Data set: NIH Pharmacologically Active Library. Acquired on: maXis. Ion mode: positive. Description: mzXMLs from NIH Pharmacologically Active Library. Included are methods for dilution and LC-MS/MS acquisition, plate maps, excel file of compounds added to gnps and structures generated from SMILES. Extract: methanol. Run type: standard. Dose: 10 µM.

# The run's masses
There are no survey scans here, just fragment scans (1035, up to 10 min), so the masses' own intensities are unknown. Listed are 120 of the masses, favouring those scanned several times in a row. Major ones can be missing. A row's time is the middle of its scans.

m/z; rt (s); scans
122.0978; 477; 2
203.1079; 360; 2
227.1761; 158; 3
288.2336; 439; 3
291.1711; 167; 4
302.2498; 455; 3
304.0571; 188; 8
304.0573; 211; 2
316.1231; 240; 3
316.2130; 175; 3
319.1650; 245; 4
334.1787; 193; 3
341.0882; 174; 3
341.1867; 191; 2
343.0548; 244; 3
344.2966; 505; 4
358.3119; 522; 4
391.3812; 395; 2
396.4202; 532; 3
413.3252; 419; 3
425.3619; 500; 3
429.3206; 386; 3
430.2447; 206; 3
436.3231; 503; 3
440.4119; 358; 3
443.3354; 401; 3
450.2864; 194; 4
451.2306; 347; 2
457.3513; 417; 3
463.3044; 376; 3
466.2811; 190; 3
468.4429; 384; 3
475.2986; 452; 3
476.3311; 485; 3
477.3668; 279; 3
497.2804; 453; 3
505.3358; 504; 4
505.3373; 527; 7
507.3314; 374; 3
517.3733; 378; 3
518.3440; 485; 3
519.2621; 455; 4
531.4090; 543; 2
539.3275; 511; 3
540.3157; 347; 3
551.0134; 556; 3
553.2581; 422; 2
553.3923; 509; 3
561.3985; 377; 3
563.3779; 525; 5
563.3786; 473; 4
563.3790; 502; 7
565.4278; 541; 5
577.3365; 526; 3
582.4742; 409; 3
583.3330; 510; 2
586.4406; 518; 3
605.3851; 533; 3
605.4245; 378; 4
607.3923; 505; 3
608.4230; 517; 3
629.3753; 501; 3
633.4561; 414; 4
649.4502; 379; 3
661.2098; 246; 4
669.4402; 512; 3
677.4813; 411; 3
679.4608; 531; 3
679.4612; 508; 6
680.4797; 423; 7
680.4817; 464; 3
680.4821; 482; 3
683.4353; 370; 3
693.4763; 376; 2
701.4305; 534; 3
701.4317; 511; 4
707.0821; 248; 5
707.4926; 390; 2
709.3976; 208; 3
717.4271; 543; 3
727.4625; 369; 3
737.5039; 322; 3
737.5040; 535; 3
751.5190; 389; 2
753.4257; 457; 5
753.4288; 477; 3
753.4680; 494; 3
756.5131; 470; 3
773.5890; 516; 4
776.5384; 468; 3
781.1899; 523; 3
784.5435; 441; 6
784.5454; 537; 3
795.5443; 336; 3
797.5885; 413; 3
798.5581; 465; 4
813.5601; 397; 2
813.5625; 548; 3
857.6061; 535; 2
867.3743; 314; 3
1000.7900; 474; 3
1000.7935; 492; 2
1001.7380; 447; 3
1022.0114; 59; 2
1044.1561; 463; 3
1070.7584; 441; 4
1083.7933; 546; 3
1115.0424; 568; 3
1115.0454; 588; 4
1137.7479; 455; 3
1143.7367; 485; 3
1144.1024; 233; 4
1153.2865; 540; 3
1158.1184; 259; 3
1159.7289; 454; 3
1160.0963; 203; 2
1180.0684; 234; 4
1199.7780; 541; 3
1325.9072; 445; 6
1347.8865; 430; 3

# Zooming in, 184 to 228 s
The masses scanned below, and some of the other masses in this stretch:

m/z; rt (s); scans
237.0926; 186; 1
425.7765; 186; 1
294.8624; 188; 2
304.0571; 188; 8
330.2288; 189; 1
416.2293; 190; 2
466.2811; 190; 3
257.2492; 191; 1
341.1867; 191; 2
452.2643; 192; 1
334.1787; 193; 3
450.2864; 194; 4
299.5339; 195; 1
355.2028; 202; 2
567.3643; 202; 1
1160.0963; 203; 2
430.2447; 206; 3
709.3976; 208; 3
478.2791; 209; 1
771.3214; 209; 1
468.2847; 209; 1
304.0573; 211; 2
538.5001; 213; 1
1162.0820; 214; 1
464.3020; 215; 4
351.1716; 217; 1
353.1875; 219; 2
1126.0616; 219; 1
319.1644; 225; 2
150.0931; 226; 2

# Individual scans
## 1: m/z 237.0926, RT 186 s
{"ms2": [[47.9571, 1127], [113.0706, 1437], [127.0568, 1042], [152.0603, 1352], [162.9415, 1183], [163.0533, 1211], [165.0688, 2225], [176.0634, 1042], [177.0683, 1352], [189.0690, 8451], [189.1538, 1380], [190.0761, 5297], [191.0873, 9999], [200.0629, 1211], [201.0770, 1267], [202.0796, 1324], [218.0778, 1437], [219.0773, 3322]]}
Ion formula probably C16H13O2+. Estimated probability 0.81.
Fragment ions:
- 163.0533 C13H7+ loss of C3H6O2
- 165.0688 C13H9+ loss of C3H4O2
- 177.0683 C14H9+ loss of C2H4O2
- 189.0690 C15H9+ loss of CH4O2
- 219.0773 C16H11O+ loss of H2O
Candidates for C16H12O2 [M+H]+, with the chance of each:
- 3,4-diphenyl-5H-furan-2-one, O=C1OCC(c2ccccc2)=C1c1ccccc1 11%
- 4,5-Dihydroxy-4,5-dihydropyrene, OC1c2cccc3ccc4cccc(c4c23)C1O 4%
- something else 85%

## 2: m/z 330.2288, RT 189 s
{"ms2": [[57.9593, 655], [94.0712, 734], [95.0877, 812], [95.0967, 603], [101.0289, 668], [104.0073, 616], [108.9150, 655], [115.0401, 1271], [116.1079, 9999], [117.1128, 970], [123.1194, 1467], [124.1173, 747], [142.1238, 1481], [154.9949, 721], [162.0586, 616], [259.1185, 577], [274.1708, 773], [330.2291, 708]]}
Likely formula C17H31NO5 ([M+H]+, ion C17H32NO5+). This scan alone may not settle the call. Estimated probability 0.82.
Fragment ions:
- 115.0401 C5H7O3+
- 116.1079 C6H14NO+
- 142.1238 C8H16NO+
- 330.2291 C17H32NO5+ precursor

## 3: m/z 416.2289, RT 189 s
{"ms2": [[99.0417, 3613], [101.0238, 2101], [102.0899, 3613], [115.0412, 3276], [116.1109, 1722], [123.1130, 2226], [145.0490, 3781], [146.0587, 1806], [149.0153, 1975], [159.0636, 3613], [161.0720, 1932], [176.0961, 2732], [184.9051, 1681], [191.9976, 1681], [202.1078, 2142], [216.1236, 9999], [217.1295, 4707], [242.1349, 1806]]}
Likely formula C20H33NO8 ([M+H]+, ion C20H34NO8+). This scan alone may not settle the call. Estimated probability 0.92.
Fragment ions:
- 101.0238 C4H5O3+
- 102.0899 C5H12NO+
- 145.0490 C6H9O4+
- 146.0587 C9H8NO+
- 159.0636 C7H11O4+
- 202.1078 C9H16NO4+
- 216.1236 C10H18NO4+
Candidates for C20H33NO8 [M+H]+, with the chance of each:
- COC(=O)CCC(=O)OCCN1C(C)(C)CC(OC(=O)CCC(=O)O)CC1(C)C (in silico) 16%
- something else 84%

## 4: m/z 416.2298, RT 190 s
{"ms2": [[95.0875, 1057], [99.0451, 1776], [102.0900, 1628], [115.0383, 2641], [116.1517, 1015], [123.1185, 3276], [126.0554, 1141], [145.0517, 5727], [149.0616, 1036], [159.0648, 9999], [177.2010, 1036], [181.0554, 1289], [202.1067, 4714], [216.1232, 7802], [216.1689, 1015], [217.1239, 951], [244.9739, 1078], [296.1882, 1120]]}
Likely formula C20H33NO8 ([M+H]+, ion C20H34NO8+). This scan alone may not settle the call. Estimated probability 0.91.
Fragment ions:
- 99.0451 C5H7O2+
- 102.0900 C5H12NO+
- 115.0383 C5H7O3+
- 126.0554 C6H8NO2+
- 159.0648 C7H11O4+
- 202.1067 C9H16NO4+
- 216.1232 C10H18NO4+
- 296.1882 C16H26NO4+
Candidates for C20H33NO8 [M+H]+, with the chance of each:
- COC(=O)CCC(=O)OCCN1C(C)(C)CC(OC(=O)CCC(=O)O)CC1(C)C (in silico) 16%
- something else 84%

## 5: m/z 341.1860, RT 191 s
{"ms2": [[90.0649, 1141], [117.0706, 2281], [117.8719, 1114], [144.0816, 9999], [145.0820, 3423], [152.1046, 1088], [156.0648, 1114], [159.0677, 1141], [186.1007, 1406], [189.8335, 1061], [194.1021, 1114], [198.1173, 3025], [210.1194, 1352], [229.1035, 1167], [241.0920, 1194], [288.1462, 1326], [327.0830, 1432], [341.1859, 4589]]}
[M+H]+ of C20H24N2O3; probably Yohimbic Acid, O=C(O)C1C(O)CCC2CN3CCc4c([nH]c5ccccc45)C3CC21 or a near isomer. Estimated probability 0.79.
Fragment ions:
- 117.0706 C9H9+
- 144.0816 C10H10N+
- 152.1046 C9H14NO+
- 156.0648 C7H10NO3+
- 341.1859 C20H25N2O3+ precursor
Candidates for C20H24N2O3 [M+H]+, with the chance of each:
- Yohimbic Acid, O=C(O)C1C(O)CCC2CN3CCc4c([nH]c5ccccc45)C3CC21 34%
- something else 66%

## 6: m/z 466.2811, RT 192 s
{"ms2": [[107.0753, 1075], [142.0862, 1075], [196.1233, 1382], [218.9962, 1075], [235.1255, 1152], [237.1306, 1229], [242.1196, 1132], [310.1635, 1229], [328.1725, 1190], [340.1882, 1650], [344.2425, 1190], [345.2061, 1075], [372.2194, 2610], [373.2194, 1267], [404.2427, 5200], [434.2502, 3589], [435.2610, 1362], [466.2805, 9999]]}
Ion formula probably C25H40NO7+. Estimated probability 0.60.
Fragment ions:
- 142.0862 C7H12NO2+
- 237.1306 C10H21O6+
- 242.1196 C15H16NO2+
- 310.1635 C16H24NO5+
- 328.1725 C16H26NO6+
- 344.2425 C18H34NO5+
- 345.2061 C21H29O4+
- 372.2194 C22H30NO4+
- 373.2194 C19H33O7+ loss of C6H7N
- 404.2427 C23H34NO5+ loss of C2H6O2
- 434.2502 C24H36NO6+ loss of CH4O
- 466.2805 C25H40NO7+ precursor

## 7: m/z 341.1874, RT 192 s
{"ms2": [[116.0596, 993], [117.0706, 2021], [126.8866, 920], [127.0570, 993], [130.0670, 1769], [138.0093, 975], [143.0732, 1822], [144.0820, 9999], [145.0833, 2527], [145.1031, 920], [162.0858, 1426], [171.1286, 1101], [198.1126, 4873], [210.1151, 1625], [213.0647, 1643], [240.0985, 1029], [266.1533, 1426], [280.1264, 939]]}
[M+H]+ of C20H24N2O3; probably Yohimbic Acid, O=C(O)C1C(O)CCC2CN3CCc4c([nH]c5ccccc45)C3CC21 or a near isomer. Estimated probability 0.85.
Fragment ions:
- 117.0706 C9H9+
- 144.0820 C10H10N+
- 198.1126 C10H16NO3+
- 213.0647 C12H9N2O2+
- 240.0985 C15H14NO2+
- 266.1533 C18H20NO+ loss of C2H5NO2
Candidates for C20H24N2O3 [M+H]+, with the chance of each:
- Yohimbic Acid, O=C(O)C1C(O)CCC2CN3CCc4c([nH]c5ccccc45)C3CC21 34%
- something else 66%

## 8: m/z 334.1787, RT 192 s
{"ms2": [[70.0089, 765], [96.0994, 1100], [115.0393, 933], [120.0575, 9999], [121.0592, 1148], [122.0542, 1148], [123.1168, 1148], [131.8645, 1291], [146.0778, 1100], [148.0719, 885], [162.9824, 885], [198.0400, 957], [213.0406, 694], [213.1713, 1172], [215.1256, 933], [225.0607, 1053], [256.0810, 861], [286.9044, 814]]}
Tentatively Adiphenine, CCN(CC)CCOC(=O)C(c1ccccc1)c1ccccc1 (C20H25NO2, [M+Na]+). This ion alone may not settle the call. Estimated probability 0.51.
Fragment ions:
- 123.1168 C9H15+
- 148.0719 C7H11NNaO+

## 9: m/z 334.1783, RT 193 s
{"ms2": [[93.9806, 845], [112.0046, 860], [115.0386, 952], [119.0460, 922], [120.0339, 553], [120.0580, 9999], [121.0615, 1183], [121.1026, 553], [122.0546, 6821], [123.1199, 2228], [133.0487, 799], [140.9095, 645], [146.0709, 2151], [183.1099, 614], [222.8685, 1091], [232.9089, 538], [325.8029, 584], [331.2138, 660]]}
Tentatively Adiphenine, CCN(CC)CCOC(=O)C(c1ccccc1)c1ccccc1 (C20H25NO2, [M+Na]+). This ion alone may not settle the call. Estimated probability 0.55.
Fragment ions:
- 119.0460 C6H8NaO+
- 121.1026 C9H13+

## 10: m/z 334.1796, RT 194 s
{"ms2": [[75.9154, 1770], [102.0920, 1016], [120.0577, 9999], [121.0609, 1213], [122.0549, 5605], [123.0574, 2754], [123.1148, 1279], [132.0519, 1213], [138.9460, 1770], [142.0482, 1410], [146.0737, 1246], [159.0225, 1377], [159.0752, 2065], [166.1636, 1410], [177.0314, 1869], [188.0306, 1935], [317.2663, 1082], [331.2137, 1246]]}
The ion is C20H25NNaO2+. This ion alone may not settle the call. Much of the strong signal is not assigned to this ion.

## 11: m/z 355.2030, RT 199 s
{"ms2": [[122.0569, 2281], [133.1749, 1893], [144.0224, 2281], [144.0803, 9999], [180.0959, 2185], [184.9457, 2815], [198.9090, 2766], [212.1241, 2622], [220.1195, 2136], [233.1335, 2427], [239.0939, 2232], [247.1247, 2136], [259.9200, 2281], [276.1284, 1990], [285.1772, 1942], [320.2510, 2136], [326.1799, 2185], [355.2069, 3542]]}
Ion formula probably C21H27N2O3+. Much of the strong signal is not assigned to this ion.

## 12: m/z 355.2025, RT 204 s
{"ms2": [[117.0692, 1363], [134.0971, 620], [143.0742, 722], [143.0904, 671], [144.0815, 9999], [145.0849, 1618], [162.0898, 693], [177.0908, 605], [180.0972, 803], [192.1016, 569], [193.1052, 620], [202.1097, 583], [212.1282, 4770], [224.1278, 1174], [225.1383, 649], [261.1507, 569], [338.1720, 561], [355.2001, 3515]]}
The ion is C21H27N2O3+. Estimated probability 1.00.
Fragment ions:
- 117.0692 C9H9+
- 134.0971 C9H12N+
- 144.0815 C10H10N+
- 162.0898 C10H12NO+
- 177.0908 C11H13O2+
- 192.1016 C11H14NO2+
- 212.1282 C11H18NO3+
- 224.1278 C12H18NO3+
- 225.1383 C15H17N2+
- 338.1720 C21H24NO3+ loss of NH3
- 355.2001 C21H27N2O3+ precursor

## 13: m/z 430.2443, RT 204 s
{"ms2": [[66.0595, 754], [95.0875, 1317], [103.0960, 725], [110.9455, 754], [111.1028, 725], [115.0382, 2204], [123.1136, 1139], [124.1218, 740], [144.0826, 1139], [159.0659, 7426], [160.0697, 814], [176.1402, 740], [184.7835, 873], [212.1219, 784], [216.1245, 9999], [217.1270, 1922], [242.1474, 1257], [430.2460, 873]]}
[M+H]+ of C21H35NO8, probably COC(=O)CCC(=O)OCCN1C(C)(C)CC(OC(=O)CCC(=O)OC)CC1(C)C. Estimated probability 0.72.
Fragment ions:
- 115.0382 C5H7O3+ from *C(=O)CCC(=O)OC
- 159.0659 C7H11O4+ from *CCOC(=O)CCC(=O)OC
- 216.1245 C10H18NO4+
- 430.2460 C21H36NO8+ precursor
Candidates for C21H35NO8 [M+H]+, with the chance of each:
- COC(=O)CCC(=O)OCCN1C(C)(C)CC(OC(=O)CCC(=O)OC)CC1(C)C 72%
- something else 28%

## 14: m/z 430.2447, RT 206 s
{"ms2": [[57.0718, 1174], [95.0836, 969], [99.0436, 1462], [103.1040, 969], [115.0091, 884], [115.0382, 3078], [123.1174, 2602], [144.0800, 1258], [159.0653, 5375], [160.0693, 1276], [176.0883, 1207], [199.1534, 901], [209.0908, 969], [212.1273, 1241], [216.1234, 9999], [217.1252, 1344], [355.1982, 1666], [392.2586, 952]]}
Ion formula probably C21H36NO8+. Estimated probability 0.59.
Fragment ions:
- 95.0836 C7H11+
- 99.0436 C5H7O2+
- 115.0382 C5H7O3+
- 123.1174 C9H15+
- 144.0800 C10H10N+
- 159.0653 C7H11O4+
- 212.1273 C11H18NO3+
- 216.1234 C10H18NO4+

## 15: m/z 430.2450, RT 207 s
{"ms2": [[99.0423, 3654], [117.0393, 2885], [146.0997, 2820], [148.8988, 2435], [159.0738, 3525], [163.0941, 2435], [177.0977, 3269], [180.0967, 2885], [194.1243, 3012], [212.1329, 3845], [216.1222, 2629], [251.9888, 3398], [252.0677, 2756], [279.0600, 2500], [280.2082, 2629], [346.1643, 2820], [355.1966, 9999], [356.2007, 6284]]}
The ion is C21H36NO8+. This scan alone may not settle the call.

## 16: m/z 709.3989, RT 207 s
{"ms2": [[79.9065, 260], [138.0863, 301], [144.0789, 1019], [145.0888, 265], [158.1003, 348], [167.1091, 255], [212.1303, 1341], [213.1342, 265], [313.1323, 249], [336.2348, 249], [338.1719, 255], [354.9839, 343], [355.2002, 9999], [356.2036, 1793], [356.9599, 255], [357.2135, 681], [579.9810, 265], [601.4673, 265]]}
Ion formula probably C42H53N4O6+. Estimated probability 0.62.
Fragment ions:
- 144.0789 C10H10N+

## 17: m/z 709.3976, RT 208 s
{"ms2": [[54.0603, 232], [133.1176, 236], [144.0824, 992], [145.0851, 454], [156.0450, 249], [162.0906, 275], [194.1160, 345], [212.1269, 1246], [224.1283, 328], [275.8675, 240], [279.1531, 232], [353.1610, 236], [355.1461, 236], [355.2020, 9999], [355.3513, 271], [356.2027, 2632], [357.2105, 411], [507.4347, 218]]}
Ion formula probably C42H53N4O6+. Estimated probability 0.84.
Fragment ions:
- 212.1269 C11H18NO3+

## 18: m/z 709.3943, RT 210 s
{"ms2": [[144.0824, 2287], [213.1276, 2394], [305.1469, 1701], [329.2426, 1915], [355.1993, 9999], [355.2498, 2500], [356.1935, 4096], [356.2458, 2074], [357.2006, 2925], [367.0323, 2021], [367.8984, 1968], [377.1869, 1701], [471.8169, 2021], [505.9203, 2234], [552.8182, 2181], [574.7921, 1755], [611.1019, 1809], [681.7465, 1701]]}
Ion formula probably C42H53N4O6+. This scan alone may not settle the call. Estimated probability 0.82.
Fragment ions:
- 213.1276 C15H17O+
- 356.1935 C20H26N3O3+
- 357.2006 C17H29N2O6+

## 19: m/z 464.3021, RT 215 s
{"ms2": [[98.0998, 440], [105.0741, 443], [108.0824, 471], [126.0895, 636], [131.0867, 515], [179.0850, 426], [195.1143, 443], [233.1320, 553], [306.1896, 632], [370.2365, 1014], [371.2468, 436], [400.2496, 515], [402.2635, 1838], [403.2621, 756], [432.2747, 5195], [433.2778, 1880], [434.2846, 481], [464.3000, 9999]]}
Ion formula probably C26H42NO6+. Estimated probability 0.54.
Fragment ions:
- 126.0895 C7H12NO+
- 131.0867 C10H11+
- 179.0850 C14H11+
- 195.1143 C15H15+
- 233.1320 C18H17+
- 306.1896 C14H28NO6+
- 370.2365 C23H32NO3+
- 400.2496 C24H34NO4+
- 402.2635 C24H36NO4+ loss of C2H6O2
- 432.2747 C25H38NO5+ loss of CH4O
- 434.2846 C25H40NO5+ loss of CH2O
- 464.3000 C26H42NO6+ precursor

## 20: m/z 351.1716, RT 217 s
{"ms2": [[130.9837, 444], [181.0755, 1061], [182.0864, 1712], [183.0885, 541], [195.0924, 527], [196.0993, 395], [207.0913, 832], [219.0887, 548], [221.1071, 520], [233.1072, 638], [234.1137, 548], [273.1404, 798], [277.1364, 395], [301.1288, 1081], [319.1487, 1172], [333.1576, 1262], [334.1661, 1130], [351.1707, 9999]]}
Likely formula C21H22N2O3 ([M+H]+, ion C21H23N2O3+). Estimated probability 0.84.
Fragment ions:
- 181.0755 C12H9N2+
- 195.0924 C13H11N2+
- 207.0913 C14H11N2+
- 221.1071 C15H13N2+
- 233.1072 C16H13N2+
- 234.1137 C13H16NO3+
- 273.1404 C19H17N2+ loss of C2H6O3
- 333.1576 C21H21N2O2+ loss of H2O
- 351.1707 C21H23N2O3+ precursor

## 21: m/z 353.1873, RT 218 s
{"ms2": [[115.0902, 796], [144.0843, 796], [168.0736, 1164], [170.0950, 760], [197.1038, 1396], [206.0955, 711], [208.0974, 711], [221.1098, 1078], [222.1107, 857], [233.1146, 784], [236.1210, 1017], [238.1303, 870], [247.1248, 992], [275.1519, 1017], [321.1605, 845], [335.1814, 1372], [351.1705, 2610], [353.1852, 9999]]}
Ion formula probably C21H25N2O3+.

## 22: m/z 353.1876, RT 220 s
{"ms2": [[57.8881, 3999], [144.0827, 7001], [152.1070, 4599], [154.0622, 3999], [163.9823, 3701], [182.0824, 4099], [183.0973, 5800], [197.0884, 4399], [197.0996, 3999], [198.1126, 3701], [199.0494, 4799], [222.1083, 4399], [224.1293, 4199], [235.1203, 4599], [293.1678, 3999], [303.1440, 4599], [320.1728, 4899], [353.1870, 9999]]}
Ion formula probably C21H25N2O3+. Much of the strong signal is not assigned to this ion.

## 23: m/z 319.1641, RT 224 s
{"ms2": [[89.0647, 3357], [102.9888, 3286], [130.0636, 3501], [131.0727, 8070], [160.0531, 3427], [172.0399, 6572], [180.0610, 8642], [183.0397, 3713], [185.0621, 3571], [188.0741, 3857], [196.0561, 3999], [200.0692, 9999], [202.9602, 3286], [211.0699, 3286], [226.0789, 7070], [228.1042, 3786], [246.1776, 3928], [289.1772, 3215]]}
Tentatively Fluvoxamine, COCCCCC(=NOCCN)c1ccc(C(F)(F)F)cc1 (C15H21F3N2O2, [M+H]+). Estimated probability 0.61. Likely class: Benzene and substituted derivatives.
Fragment ions:
- 130.0636 C9H8N+
- 180.0610 C7H9F3NO+
- 196.0561 C7H9F3NO2+
- 200.0692 C10H9F3N+
Candidates for C15H21F3N2O2 [M+H]+, with the chance of each:
- Fluvoxamine, COCCCCC(=NOCCN)c1ccc(C(F)(F)F)cc1 61%
- something else 39%

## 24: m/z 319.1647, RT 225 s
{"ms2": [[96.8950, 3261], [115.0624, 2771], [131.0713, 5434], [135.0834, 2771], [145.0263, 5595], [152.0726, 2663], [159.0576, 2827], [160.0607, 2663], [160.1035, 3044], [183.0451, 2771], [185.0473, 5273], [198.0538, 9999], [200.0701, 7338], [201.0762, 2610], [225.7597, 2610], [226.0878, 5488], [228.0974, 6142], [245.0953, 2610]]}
The ion is C15H22F3N2O2+.

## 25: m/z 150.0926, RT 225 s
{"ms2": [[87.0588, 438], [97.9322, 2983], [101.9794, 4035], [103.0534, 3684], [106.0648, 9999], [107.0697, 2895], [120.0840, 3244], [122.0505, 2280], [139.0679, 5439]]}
Likely formula C9H11NO ([M+H]+, ion C9H12NO+). Much of the strong signal is not assigned to this ion.

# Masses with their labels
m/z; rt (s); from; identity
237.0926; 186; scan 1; tentatively C16H13O2+
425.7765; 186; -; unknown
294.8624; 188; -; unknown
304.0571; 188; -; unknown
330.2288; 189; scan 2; probably C17H31NO5 [M+H]+
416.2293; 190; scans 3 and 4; probably C20H33NO8 [M+H]+
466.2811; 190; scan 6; tentatively C25H40NO7+
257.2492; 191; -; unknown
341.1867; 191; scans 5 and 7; likely Yohimbic Acid or an isomer, C20H24N2O3 [M+H]+
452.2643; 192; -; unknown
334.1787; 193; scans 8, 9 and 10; tentatively Adiphenine, C20H25NO2 [M+Na]+
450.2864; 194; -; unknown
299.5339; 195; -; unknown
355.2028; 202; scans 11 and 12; tentatively C21H27N2O3+ (the spectrum may be mixed)
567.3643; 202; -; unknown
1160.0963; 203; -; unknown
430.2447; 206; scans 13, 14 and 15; likely COC(=O)CCC(=O)OCCN1C(C)(C)CC(OC(=O)CCC(=O)OC)CC1(C)C, C21H35NO8 [M+H]+, usually a lab contaminant
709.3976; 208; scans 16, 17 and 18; tentatively C42H53N4O6+
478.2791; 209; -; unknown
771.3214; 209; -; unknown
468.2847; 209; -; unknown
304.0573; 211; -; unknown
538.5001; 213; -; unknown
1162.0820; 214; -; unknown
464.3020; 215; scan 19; tentatively C26H42NO6+
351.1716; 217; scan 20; probably C21H22N2O3 [M+H]+
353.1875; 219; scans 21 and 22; tentatively C21H25N2O3+
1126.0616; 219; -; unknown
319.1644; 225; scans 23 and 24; tentatively Fluvoxamine, C15H21F3N2O2 [M+H]+
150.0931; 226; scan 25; probably C9H11NO [M+H]+ (the spectrum may be mixed)